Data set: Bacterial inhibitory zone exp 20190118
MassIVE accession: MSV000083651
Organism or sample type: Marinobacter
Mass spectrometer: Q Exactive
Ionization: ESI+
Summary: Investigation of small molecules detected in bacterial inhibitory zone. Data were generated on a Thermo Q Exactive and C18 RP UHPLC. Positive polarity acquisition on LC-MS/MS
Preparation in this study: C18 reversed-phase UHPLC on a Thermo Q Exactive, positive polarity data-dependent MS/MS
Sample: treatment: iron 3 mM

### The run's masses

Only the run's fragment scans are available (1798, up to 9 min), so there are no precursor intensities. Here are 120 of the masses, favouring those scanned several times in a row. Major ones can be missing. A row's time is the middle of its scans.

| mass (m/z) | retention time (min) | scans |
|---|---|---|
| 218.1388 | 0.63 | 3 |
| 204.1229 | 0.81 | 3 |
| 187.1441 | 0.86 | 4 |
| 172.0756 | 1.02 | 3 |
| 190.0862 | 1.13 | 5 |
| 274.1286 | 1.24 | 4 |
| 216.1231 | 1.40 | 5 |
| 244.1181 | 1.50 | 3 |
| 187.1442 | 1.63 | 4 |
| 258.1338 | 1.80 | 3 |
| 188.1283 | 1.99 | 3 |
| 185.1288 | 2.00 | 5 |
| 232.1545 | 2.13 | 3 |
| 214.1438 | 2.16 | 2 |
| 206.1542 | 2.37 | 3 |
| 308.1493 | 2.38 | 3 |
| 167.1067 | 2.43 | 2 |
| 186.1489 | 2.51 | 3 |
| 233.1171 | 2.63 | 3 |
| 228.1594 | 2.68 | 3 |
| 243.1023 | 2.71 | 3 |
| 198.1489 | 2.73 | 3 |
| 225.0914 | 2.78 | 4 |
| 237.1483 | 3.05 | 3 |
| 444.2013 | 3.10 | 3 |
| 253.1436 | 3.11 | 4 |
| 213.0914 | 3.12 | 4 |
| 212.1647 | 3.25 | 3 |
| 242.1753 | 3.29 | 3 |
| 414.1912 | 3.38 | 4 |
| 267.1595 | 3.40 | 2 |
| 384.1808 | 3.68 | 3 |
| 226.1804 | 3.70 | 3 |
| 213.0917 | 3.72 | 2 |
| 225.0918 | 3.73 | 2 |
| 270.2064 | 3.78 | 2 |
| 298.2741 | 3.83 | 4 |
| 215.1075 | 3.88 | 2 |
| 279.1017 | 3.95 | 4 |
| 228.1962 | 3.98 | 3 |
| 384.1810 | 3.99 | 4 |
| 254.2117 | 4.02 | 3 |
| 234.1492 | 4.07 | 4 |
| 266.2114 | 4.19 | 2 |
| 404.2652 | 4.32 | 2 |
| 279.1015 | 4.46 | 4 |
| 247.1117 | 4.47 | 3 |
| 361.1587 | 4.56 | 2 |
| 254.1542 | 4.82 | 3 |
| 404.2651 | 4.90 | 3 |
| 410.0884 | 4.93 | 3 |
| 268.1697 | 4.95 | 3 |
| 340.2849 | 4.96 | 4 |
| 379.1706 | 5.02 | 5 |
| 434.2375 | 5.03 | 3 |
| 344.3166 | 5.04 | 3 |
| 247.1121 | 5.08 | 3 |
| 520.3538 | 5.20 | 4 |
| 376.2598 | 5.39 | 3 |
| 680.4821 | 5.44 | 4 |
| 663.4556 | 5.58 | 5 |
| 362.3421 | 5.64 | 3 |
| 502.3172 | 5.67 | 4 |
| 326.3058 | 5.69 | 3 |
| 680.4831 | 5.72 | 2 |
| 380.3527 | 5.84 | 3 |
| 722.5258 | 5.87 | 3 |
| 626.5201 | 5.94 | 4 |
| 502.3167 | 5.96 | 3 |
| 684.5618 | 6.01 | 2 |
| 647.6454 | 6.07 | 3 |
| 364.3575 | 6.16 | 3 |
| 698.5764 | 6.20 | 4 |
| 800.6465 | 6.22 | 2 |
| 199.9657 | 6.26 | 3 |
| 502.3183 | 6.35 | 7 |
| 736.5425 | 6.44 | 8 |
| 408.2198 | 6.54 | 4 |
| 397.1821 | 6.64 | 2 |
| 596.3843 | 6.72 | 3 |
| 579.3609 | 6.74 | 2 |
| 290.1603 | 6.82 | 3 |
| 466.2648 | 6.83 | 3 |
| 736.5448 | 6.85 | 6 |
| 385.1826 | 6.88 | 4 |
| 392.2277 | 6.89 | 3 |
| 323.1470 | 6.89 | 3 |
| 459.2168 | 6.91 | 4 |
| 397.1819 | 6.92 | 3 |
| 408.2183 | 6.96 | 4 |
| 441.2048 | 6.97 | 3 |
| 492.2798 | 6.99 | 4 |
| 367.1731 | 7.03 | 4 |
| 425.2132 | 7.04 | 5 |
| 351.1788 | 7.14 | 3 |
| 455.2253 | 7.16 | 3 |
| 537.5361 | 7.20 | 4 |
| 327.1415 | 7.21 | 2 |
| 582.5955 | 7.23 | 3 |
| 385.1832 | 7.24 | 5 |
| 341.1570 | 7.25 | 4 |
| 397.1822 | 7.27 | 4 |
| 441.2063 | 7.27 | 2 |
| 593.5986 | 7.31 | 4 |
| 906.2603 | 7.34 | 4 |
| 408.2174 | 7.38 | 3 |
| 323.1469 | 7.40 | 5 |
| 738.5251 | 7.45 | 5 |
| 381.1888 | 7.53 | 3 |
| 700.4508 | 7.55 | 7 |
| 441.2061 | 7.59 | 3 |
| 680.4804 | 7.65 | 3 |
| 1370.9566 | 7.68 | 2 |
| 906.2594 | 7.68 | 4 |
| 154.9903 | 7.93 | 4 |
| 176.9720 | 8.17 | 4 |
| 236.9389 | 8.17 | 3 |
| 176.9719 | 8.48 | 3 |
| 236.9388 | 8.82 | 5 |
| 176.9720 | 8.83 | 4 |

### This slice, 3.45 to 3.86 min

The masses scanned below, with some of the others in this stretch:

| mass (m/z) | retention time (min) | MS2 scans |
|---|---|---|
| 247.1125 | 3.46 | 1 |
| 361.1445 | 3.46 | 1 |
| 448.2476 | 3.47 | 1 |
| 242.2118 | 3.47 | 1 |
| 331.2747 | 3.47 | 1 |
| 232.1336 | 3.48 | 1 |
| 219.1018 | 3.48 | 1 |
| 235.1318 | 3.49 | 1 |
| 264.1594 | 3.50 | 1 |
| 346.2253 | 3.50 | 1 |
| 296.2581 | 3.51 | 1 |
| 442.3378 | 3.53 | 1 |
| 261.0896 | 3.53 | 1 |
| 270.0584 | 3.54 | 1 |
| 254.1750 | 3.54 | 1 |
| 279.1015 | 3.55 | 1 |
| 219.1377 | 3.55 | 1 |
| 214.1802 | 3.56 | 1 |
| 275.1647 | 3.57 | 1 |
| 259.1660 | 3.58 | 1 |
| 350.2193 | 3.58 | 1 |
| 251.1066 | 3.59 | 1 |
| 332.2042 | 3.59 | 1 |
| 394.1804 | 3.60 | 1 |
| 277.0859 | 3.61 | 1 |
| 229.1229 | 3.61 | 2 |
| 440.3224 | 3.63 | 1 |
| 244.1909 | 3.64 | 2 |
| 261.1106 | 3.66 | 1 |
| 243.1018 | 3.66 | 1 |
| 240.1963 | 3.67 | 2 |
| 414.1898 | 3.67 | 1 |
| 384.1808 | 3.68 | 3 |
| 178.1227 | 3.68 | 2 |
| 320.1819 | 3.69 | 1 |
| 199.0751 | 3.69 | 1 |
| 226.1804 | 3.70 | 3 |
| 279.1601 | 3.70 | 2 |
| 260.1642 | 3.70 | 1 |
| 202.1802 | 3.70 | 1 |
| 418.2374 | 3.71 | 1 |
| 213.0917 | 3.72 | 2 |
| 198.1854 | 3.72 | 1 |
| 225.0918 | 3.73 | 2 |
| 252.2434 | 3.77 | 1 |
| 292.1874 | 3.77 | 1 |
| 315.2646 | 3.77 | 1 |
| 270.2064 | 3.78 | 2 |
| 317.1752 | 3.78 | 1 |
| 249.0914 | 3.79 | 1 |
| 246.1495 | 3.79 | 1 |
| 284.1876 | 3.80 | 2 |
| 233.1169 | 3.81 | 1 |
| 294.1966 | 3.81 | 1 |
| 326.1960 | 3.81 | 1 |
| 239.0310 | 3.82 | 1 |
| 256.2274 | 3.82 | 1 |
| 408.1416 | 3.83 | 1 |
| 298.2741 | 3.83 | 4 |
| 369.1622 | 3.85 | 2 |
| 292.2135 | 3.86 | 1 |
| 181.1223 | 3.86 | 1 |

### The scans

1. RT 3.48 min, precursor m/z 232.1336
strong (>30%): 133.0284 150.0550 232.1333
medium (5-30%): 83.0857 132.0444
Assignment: C14H18NO2+; most likely C14H17NO2 as [M+H]+. No structure assigned.
Possible structures for C14H17NO2 [M+H]+ (probability): 3-(cyclohexylamino)-3H-2-benzofuran-1-one, O=C1OC(NC2CCCCC2)c2ccccc21, p=0.31 | 2-cyclohexyl-3-hydroxy-3H-isoindol-1-one, O=C1c2ccccc2C(O)N1C1CCCCC1, p=0.03 | none of these, p=0.66
Assigned peaks: 83.0857 C6H11+ loss of C8H7NO2 | 132.0444 C8H6NO+ loss of C6H12O | 133.0284 C8H5O2+ loss of C6H13N | 150.0550 C8H8NO2+ loss of C6H10 | 232.1333 precursor

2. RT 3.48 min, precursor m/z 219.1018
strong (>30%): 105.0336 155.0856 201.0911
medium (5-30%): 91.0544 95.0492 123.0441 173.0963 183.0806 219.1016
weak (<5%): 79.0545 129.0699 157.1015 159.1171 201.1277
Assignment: Composition C13H15O3+; not identified further.
Assigned peaks: 79.0545 C6H7+ loss of C7H8O3 | 91.0544 C7H7+ loss of C6H8O3 | 95.0492 C6H7O+ loss of C7H8O2 | 105.0336 C7H5O+ loss of C6H10O2 | 123.0441 C7H7O2+ loss of C6H8O | 129.0699 C10H9+ loss of C3H6O3 | 155.0856 C12H11+ loss of CH2O2 + H2O | 157.1015 C12H13+ loss of CH2O3 | 173.0963 C12H13O+ loss of CH2O2 | 183.0806 C13H11O+ loss of 2 H2O | 201.0911 C13H13O2+ loss of H2O | 219.1016 precursor

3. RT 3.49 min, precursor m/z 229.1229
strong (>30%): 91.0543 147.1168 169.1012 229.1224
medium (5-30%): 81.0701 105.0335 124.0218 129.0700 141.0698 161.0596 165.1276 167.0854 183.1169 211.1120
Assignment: Composition C15H17O2+; not identified further.
Assigned peaks: 81.0701 C6H9+ loss of C9H8O2 | 91.0543 C7H7+ loss of C8H10O2 | 105.0335 C7H5O+ loss of C8H12O | 129.0700 C10H9+ loss of C5H8O2 | 141.0698 C11H9+ loss of C4H8O2 | 147.1168 C11H15+ loss of C4H2O2 | 161.0596 C10H9O2+ loss of C5H8 | 167.0854 C13H11+ loss of C2H6O2 | 169.1012 C13H13+ loss of C2H4O2 | 183.1169 C14H15+ loss of CH2O2 | 211.1120 C15H15O+ loss of H2O | 229.1224 precursor

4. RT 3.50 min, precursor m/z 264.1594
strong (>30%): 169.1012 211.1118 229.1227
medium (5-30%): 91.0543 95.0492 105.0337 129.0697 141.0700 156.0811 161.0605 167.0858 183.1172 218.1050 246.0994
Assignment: Composition C15H22NO3+; not identified further.
Assigned peaks: 91.0543 C7H7+ loss of C8H15NO3 | 95.0492 C6H7O+ loss of C9H15NO2 | 105.0337 C7H5O+ loss of C8H17NO2 | 129.0697 C10H9+ loss of C5H13NO3 | 141.0700 C11H9+ | 161.0605 C10H9O2+ loss of C5H13NO | 167.0858 C13H11+ | 169.1012 C13H13+ | 183.1172 C14H15+ | 211.1118 C15H15O+ loss of 2 H2O + NH3 | 229.1227 C15H17O2+ loss of H2O + NH3

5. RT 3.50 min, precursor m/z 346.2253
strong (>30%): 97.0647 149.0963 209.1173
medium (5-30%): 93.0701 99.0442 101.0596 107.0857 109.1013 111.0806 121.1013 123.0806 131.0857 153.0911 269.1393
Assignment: Low-mass fragments fit 131.0857 C10H11+, 121.1013 C9H13+, 111.0806 C7H11O+, 109.1013 C8H13+, 107.0857 C8H11+, 99.0442 C5H7O2+, 93.0701 C7H9+.

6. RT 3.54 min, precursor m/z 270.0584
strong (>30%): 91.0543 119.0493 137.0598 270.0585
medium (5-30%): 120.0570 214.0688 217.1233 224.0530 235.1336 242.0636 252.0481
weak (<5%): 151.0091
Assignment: C15H12NO2S+; most likely C15H11NO2S as [M+H]+. No structure assigned.
Possible structures for C15H11NO2S [M+H]+ (probability): O=C(COc1nc2ccccc2s1)c1ccccc1 (in silico), p=0.09 | 3-phenacyl-1,3-benzothiazol-2-one, O=C(Cn1c(=O)sc2ccccc21)c1ccccc1, p=0.05 | none of these, p=0.86
Assigned peaks: 91.0543 C7H7+ loss of C8H5NO2S | 119.0493 C8H7O+ loss of C7H5NOS | 120.0570 C8H8O+• | 214.0688 C13H12NS+ loss of C2O2 | 224.0530 C14H10NS+ loss of CH2O2 | 242.0636 C14H12NOS+ loss of CO | 252.0481 C15H10NOS+ loss of H2O | 270.0585 precursor

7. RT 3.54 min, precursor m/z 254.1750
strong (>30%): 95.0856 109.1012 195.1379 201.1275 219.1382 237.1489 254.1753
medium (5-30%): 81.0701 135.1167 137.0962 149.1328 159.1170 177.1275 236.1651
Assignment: Composition C14H24NO3+; not identified further.
Assigned peaks: 81.0701 C6H9+ loss of C8H15NO3 | 95.0856 C7H11+ loss of C7H13NO3 | 109.1012 C8H13+ loss of C6H11NO3 | 135.1167 C10H15+ loss of C4H9NO3 | 137.0962 C9H13O+ loss of C5H11NO2 | 149.1328 C11H17+ loss of C3H7NO3 | 159.1170 C12H15+ | 177.1275 C12H17O+ loss of C2H7NO2 | 195.1379 C12H19O2+ loss of C2H5NO | 201.1275 C14H17O+ loss of 2 H2O + NH3 | 219.1382 C14H19O2+ loss of H2O + NH3 | 236.1651 C14H22NO2+ loss of H2O | 237.1489 C14H21O3+ loss of NH3 | 254.1753 precursor

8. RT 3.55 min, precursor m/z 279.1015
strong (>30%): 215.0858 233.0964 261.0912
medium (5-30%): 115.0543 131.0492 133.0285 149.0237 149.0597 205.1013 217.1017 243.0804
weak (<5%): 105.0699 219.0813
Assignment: Composition C18H15O3+; not identified further.
Assigned peaks: 105.0699 C8H9+ loss of C10H6O3 | 115.0543 C9H7+ loss of C9H8O3 | 131.0492 C9H7O+ loss of C9H8O2 | 133.0285 C8H5O2+ loss of C10H10O | 149.0237 C8H5O3+ loss of C10H10 | 149.0597 C9H9O2+ loss of C9H6O | 205.1013 C16H13+ loss of C2H2O3 | 215.0858 C17H11+ loss of CH2O2 + H2O | 217.1017 C17H13+ loss of CH2O3 | 219.0813 C16H11O+ loss of C2H4O2 | 233.0964 C17H13O+ loss of CH2O2 | 243.0804 C18H11O+ loss of 2 H2O | 261.0912 C18H13O2+ loss of H2O

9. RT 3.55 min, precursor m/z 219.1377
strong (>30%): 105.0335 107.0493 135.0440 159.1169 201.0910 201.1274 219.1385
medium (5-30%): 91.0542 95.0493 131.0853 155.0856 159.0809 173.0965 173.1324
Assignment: Composition C14H19O2+; not identified further.
Assigned peaks: 91.0542 C7H7+ loss of C7H12O2 | 95.0493 C6H7O+ loss of C8H12O | 105.0335 C7H5O+ loss of C7H14O | 107.0493 C7H7O+ loss of C7H12O | 131.0853 C10H11+ loss of C4H8O2 | 135.0440 C8H7O2+ loss of C6H12 | 155.0856 C12H11+ | 159.0809 C11H11O+ loss of C3H8O | 159.1169 C12H15+ loss of C2H4O2 | 173.0965 C12H13O+ loss of C2H6O | 173.1324 C13H17+ loss of CH2O2 | 201.1274 C14H17O+ loss of H2O | 219.1385 precursor

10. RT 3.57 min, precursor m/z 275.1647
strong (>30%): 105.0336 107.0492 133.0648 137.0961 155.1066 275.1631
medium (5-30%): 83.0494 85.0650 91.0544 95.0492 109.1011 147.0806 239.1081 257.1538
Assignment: Composition C17H23O3+; not identified further.
Assigned peaks: 83.0494 C5H7O+ loss of C12H16O2 | 85.0650 C5H9O+ loss of C12H14O2 | 91.0544 C7H7+ loss of C10H16O3 | 95.0492 C6H7O+ loss of C11H16O2 | 105.0336 C7H5O+ loss of C10H18O2 | 107.0492 C7H7O+ loss of C10H16O2 | 109.1011 C8H13+ loss of C9H10O3 | 133.0648 C9H9O+ loss of C8H14O2 | 137.0961 C9H13O+ loss of C8H10O2 | 147.0806 C10H11O+ loss of C7H12O2 | 155.1066 C9H15O2+ loss of C8H8O | 257.1538 C17H21O2+ loss of H2O | 275.1631 precursor

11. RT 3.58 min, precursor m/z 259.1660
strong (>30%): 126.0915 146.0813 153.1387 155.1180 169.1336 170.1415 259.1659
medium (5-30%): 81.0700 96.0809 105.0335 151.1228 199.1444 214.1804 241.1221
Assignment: Ion formula probably C12H23N2O4+. The call may need more than this one scan.
Possible structures for C12H22N2O4 [M+H]+ (probability): CC(C)CC(=NO)C(=O)NC(CC(C)C)C(=O)O, p=0.31 | none of these, p=0.69
Assigned peaks: 81.0700 C6H9+ loss of C6H14N2O4 | 96.0809 C6H10N+ loss of C6H13NO4 | 105.0335 C7H5O+ | 126.0915 C7H12NO+ loss of C5H11NO3 | 146.0813 C6H12NO3+ loss of C6H11NO | 151.1228 C9H15N2+ loss of C3H8O4 | 153.1387 C9H17N2+ loss of C3H6O4 | 155.1180 C8H15N2O+ loss of C4H8O3 | 169.1336 C9H17N2O+ loss of C3H6O3 | 199.1444 C10H19N2O2+ loss of C2H4O2 | 259.1659 precursor

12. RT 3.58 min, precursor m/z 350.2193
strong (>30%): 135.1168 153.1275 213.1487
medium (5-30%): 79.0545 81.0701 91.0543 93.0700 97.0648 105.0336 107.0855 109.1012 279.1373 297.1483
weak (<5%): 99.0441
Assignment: C16H32NO7+; most likely C16H28O7 as [M+NH4]+. No structure assigned.
Assigned peaks: 79.0545 C6H7+ | 81.0701 C6H9+ | 91.0543 C7H7+ | 93.0700 C7H9+ | 97.0648 C6H9O+ | 99.0441 C5H7O2+ | 105.0336 C7H5O+ | 107.0855 C8H11+ | 109.1012 C8H13+ | 135.1168 C10H15+ | 153.1275 C10H17O+ loss of C6H15NO6 | 213.1487 C12H21O3+ loss of C4H11NO4

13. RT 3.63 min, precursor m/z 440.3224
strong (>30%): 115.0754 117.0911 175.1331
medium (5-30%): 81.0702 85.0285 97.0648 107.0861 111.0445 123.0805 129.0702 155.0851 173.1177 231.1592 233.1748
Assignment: C21H46NO8+; most likely C21H42O8 as [M+NH4]+. No structure assigned. Class: Organooxygen compounds.
Possible structures for C21H42O8 [M+NH4]+ (probability): CC(O)COC(C)COC(C)COC(C)COC(C)COC(C)COCC1CO1 (in silico), p=0.13 | none of these, p=0.87
Assigned peaks: 81.0702 C6H9+ | 85.0285 C4H5O2+ | 97.0648 C6H9O+ | 107.0861 C8H11+ | 111.0445 C6H7O2+ | 115.0754 C6H11O2+ | 117.0911 C6H13O2+ | 129.0702 C10H9+ | 155.0851 C12H11+ | 173.1177 C9H17O3+ | 175.1331 C9H19O3+ | 231.1592 C12H23O4+ | 233.1748 C12H25O4+

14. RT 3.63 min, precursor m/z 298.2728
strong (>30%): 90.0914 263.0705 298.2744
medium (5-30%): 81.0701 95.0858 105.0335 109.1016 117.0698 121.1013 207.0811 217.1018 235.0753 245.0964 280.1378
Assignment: Composition C18H36NO2+; not identified further. Some main peaks are unassigned, so the spectrum may be mixed.

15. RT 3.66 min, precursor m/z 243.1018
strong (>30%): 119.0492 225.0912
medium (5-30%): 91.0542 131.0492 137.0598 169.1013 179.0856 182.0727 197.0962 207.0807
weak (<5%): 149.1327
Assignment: Composition C15H15O3+; not identified further. Possibly formed in the source.
Assigned peaks: 91.0542 C7H7+ loss of C8H8O3 | 119.0492 C8H7O+ loss of C7H8O2 | 131.0492 C9H7O+ loss of C6H8O2 | 137.0598 C8H9O2+ loss of C7H6O | 169.1013 C13H13+ loss of C2H2O3 | 179.0856 C14H11+ loss of CH2O2 + H2O | 197.0962 C14H13O+ loss of CH2O2 | 207.0807 C15H11O+ loss of 2 H2O | 225.0912 C15H13O2+ loss of H2O

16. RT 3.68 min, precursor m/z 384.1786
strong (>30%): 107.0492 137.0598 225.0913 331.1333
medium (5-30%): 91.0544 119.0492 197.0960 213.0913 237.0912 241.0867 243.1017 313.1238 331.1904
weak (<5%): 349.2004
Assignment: [M+NH4]+ of C22H22O5; a weak lead is 2,6-bis[[2-hydroxy-3-(hydroxymethyl)phenyl]methyl]phenol, OCc1cccc(Cc2cccc(Cc3cccc(CO)c3O)c2O)c1O or something close to it.
Possible structures for C22H22O5 [M+NH4]+ (probability): 2,6-bis[[2-hydroxy-3-(hydroxymethyl)phenyl]methyl]phenol, OCc1cccc(Cc2cccc(Cc3cccc(CO)c3O)c2O)c1O, p=0.27 | none of these, p=0.73
Assigned peaks: 91.0544 C7H7+ | 107.0492 C7H7O+ | 119.0492 C8H7O+ | 137.0598 C8H9O2+ | 197.0960 C14H13O+ loss of C8H13NO4 | 213.0913 C14H13O2+ loss of C8H13NO3 | 225.0913 C15H13O2+ loss of C7H13NO3 | 237.0912 C16H13O2+ loss of C6H13NO3 | 241.0867 C15H13O3+ loss of C7H13NO2 | 243.1017 C15H15O3+ loss of C7H11NO2 | 313.1238 C22H17O2+ | 331.1333 C22H19O3+ loss of 2 H2O + NH3

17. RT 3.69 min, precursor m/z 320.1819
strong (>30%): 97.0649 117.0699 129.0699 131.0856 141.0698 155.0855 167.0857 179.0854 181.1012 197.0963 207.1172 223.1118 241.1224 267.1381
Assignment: Probably not a sample metabolite as such: calcium adduct ion, CaC13H32N2O2S+.

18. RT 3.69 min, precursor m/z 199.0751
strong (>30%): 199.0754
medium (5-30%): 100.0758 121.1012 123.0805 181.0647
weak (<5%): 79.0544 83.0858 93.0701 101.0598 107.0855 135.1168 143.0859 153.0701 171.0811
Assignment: Composition C13H11O2+; not identified further.

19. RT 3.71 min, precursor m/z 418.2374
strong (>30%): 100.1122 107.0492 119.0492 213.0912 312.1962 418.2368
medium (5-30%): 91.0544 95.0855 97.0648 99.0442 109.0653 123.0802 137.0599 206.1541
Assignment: Ion formula probably C27H32NO3+.
Assigned peaks: 91.0544 C7H7+ | 95.0855 C7H11+ | 97.0648 C6H9O+ | 99.0442 C5H7O2+ | 100.1122 C6H14N+ | 107.0492 C7H7O+ | 109.0653 C7H9O+ | 119.0492 C8H7O+ | 137.0599 C8H9O2+ | 206.1541 C13H20NO+ | 213.0912 C14H13O2+ | 312.1962 C20H26NO2+ loss of C7H6O | 418.2368 precursor

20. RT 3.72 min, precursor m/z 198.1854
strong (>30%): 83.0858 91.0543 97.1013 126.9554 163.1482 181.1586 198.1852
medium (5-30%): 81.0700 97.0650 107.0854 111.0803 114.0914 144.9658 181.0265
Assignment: Composition C12H24NO+; not identified further.
Assigned peaks: 81.0700 C6H9+ loss of C6H15NO | 83.0858 C6H11+ loss of C6H13NO | 91.0543 C7H7+ | 97.0650 C6H9O+ loss of C6H15N | 97.1013 C7H13+ loss of C5H11NO | 107.0854 C8H11+ | 111.0803 C7H11O+ loss of C5H13N | 114.0914 C6H12NO+ loss of C6H12 | 163.1482 C12H19+ loss of H2O + NH3 | 181.1586 C12H21O+ loss of NH3 | 198.1852 precursor

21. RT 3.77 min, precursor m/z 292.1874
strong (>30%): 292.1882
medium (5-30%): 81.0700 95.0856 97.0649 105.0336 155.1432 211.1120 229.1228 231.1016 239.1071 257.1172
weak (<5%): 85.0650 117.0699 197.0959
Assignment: C15H27NNaO3+; most likely C15H27NO3 as [M+Na]+. No structure assigned. Another ion of the same compound would help confirm this.
Assigned peaks: 81.0700 C6H9+ | 85.0650 C5H9O+ | 95.0856 C7H11+ loss of C8H16NNaO3 | 97.0649 C6H9O+ loss of C9H18NNaO2 | 105.0336 C7H5O+ | 117.0699 C9H9+ | 155.1432 C10H19O+ loss of C5H8NNaO2 | 292.1882 precursor

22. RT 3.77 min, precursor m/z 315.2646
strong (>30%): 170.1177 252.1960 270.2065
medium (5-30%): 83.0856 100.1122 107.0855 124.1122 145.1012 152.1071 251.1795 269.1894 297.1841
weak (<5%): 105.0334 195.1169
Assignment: Formula candidates: C17H35N2O3+ 0.33. Mass differences fit C2H7N to 270.2065. Low-mass fragments fit 124.1122 C8H14N+, 107.0855 C8H11+, 100.1122 C6H14N+, 83.0856 C6H11+.

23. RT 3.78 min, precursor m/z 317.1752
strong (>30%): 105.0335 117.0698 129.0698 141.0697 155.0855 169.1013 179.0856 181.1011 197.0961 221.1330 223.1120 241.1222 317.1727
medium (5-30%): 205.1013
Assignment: Composition C19H25O4+; not identified further.
Assigned peaks: 105.0335 C7H5O+ | 117.0698 C9H9+ | 129.0698 C10H9+ loss of C9H16O4 | 141.0697 C11H9+ loss of C8H16O4 | 155.0855 C12H11+ loss of C7H14O4 | 169.1013 C13H13+ loss of C6H12O4 | 181.1011 C14H13+ loss of C5H12O4 | 197.0961 C14H13O+ loss of C5H12O3 | 205.1013 C16H13+ | 221.1330 C17H17+ | 223.1120 C16H15O+ | 241.1222 C16H17O2+ loss of C3H8O2 | 317.1727 precursor

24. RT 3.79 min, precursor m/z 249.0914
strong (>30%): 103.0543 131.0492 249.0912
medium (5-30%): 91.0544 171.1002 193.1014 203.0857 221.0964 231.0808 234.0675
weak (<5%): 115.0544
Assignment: Composition C17H13O2+; not identified further.
Assigned peaks: 91.0544 C7H7+ loss of C10H6O2 | 103.0543 C8H7+ loss of C9H6O2 | 115.0544 C9H7+ loss of C8H6O2 | 131.0492 C9H7O+ loss of C8H6O | 193.1014 C15H13+ loss of C2O2 | 203.0857 C16H11+ loss of CH2O2 | 221.0964 C16H13O+ loss of CO | 231.0808 C17H11O+ loss of H2O | 234.0675 C16H10O2+• | 249.0912 precursor

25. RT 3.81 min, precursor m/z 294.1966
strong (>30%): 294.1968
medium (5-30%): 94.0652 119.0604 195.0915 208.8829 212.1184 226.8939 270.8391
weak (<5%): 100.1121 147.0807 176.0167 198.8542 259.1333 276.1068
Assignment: C19H24N3+; most likely C19H23N3 as [M+H]+. No structure assigned.
Assigned peaks: 94.0652 C6H8N+ | 100.1121 C6H14N+ loss of C13H10N2 | 119.0604 C7H7N2+ loss of C12H17N | 195.0915 C13H11N2+ loss of C6H13N | 212.1184 C13H14N3+ loss of C6H10 | 294.1968 precursor

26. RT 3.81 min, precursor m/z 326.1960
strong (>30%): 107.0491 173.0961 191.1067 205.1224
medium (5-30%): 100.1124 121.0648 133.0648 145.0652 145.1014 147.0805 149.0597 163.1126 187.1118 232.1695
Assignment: Ion formula probably C17H28NO5+. Another ion of the same compound would help confirm this.
Assigned peaks: 107.0491 C7H7O+ | 121.0648 C8H9O+ | 133.0648 C9H9O+ loss of C8H19NO4 | 145.0652 C10H9O+ | 145.1014 C11H13+ loss of C6H15NO5 | 147.0805 C10H11O+ loss of C7H17NO4 | 149.0597 C9H9O2+ loss of C8H19NO3 | 163.1126 C11H15O+ loss of C6H13NO4 | 173.0961 C12H13O+ | 191.1067 C12H15O2+ loss of C5H13NO3 | 205.1224 C13H17O2+ loss of C4H11NO3 | 232.1695 C15H22NO+ loss of C2H6O4

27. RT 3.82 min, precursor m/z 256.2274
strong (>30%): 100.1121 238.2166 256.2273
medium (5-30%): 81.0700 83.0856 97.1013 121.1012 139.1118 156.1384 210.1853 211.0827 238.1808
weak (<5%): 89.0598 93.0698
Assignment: Composition C15H30NO2+; not identified further.
Assigned peaks: 81.0700 C6H9+ loss of C9H21NO2 | 83.0856 C6H11+ loss of C9H19NO2 | 93.0698 C7H9+ | 97.1013 C7H13+ loss of C8H17NO2 | 100.1121 C6H14N+ loss of C9H16O2 | 121.1012 C9H13+ | 139.1118 C9H15O+ loss of C6H15NO | 156.1384 C9H18NO+ loss of C6H12O | 210.1853 C13H24NO+ loss of C2H6O | 238.2166 C15H28NO+ loss of H2O | 256.2273 precursor

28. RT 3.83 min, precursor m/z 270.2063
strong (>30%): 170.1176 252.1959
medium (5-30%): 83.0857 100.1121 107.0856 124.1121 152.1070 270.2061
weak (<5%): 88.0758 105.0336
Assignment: Appears at about the same time as scan 21, and together they fit one molecule, C15H27NO3, as [M+Na]+ there and [M+H]+ here. That would make the ion C15H28NO3+.
Assigned peaks: 83.0857 C6H11+ loss of C9H17NO3 | 88.0758 C4H10NO+ loss of C11H18O2 | 100.1121 C6H14N+ loss of C9H14O3 | 105.0336 C7H5O+ | 107.0856 C8H11+ loss of C7H17NO3 | 124.1121 C8H14N+ loss of C7H14O3 | 152.1070 C9H14NO+ loss of C6H14O2 | 170.1176 C9H16NO2+ loss of C6H12O | 252.1959 C15H26NO2+ loss of H2O | 270.2061 precursor

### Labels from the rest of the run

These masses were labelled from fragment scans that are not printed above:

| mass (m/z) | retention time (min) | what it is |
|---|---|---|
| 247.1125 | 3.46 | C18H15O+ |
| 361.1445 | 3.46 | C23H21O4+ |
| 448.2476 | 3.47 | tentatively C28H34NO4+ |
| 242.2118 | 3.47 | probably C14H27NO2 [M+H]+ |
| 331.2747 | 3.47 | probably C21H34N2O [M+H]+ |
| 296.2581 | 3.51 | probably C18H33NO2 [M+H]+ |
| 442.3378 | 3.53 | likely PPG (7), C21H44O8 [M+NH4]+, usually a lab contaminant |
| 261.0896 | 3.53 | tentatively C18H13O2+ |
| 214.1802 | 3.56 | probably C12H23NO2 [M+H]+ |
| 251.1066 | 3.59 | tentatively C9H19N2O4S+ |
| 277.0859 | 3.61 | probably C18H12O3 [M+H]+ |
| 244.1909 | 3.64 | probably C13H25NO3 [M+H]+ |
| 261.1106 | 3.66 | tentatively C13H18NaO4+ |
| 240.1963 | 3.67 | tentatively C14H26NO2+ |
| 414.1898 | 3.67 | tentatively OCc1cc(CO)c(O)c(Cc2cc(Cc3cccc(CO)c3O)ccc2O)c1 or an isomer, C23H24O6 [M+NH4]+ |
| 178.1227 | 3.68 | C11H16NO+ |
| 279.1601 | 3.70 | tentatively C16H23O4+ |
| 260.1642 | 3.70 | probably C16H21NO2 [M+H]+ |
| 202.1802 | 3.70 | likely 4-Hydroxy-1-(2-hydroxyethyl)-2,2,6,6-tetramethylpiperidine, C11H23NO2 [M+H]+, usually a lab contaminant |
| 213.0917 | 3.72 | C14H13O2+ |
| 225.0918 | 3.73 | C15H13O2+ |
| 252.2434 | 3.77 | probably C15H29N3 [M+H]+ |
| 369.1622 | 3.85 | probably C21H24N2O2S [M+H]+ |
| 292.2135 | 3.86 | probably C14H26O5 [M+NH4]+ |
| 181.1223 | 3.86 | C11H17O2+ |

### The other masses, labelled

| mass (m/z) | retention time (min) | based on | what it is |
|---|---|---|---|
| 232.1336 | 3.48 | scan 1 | probably C14H17NO2 [M+H]+ |
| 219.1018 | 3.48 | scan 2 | C13H15O3+ |
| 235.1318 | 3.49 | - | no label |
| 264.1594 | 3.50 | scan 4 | C15H22NO3+ |
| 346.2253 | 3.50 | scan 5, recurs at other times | no label (perhaps background, or a peak's tail) |
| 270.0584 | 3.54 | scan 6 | probably C15H11NO2S [M+H]+ |
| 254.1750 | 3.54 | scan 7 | C14H24NO3+ |
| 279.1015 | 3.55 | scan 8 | C18H15O3+ |
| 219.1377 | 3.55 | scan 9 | C14H19O2+ |
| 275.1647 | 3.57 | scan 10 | C17H23O3+ |
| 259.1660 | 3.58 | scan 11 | tentatively C12H23N2O4+ |
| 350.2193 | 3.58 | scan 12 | probably C16H28O7 [M+NH4]+ |
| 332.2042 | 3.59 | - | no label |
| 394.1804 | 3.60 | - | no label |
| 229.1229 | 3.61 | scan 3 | C15H17O2+ |
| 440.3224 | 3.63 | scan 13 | probably C21H42O8 [M+NH4]+ |
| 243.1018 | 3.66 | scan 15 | C15H15O3+ |
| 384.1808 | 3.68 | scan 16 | tentatively 2,6-bis[[2-hydroxy-3-(hydroxymethyl)phenyl]methyl]phenol or an isomer, C22H22O5 [M+NH4]+ |
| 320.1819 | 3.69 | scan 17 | probably a calcium adduct ion |
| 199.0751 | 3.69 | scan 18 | probably C13H11O2+ |
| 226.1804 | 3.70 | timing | probably [M+H-H2O]+ of the molecule that gives 244.1909 (C13H25NO3) |
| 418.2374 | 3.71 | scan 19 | tentatively C27H32NO3+ |
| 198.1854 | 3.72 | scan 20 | C12H24NO+ |
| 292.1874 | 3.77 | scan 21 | probably C15H27NO3 [M+Na]+ |
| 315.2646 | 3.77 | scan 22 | no label |
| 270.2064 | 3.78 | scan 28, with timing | probably [M+H]+ of the molecule that gives 292.1874 (C15H27NO3) |
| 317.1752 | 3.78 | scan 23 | C19H25O4+ |
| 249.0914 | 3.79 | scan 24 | C17H13O2+ |
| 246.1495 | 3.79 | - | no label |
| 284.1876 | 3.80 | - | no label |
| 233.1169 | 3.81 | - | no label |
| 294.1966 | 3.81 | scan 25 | probably C19H23N3 [M+H]+ |
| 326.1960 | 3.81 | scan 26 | tentatively C17H28NO5+ |
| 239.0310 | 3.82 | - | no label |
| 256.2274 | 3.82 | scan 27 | C15H30NO2+ |
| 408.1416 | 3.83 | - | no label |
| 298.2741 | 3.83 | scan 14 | probably C18H36NO2+ (the spectrum may be mixed) |

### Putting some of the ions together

- At 3.64 min, 2 masses probably come from one molecule, C13H25NO3: 244.1909 [M+H]+ and 226.1804 [M+H-H2O]+.
- At 3.77 min, 2 masses probably come from one molecule, C15H27NO3: 292.1874 [M+Na]+ and 270.2064 [M+H]+.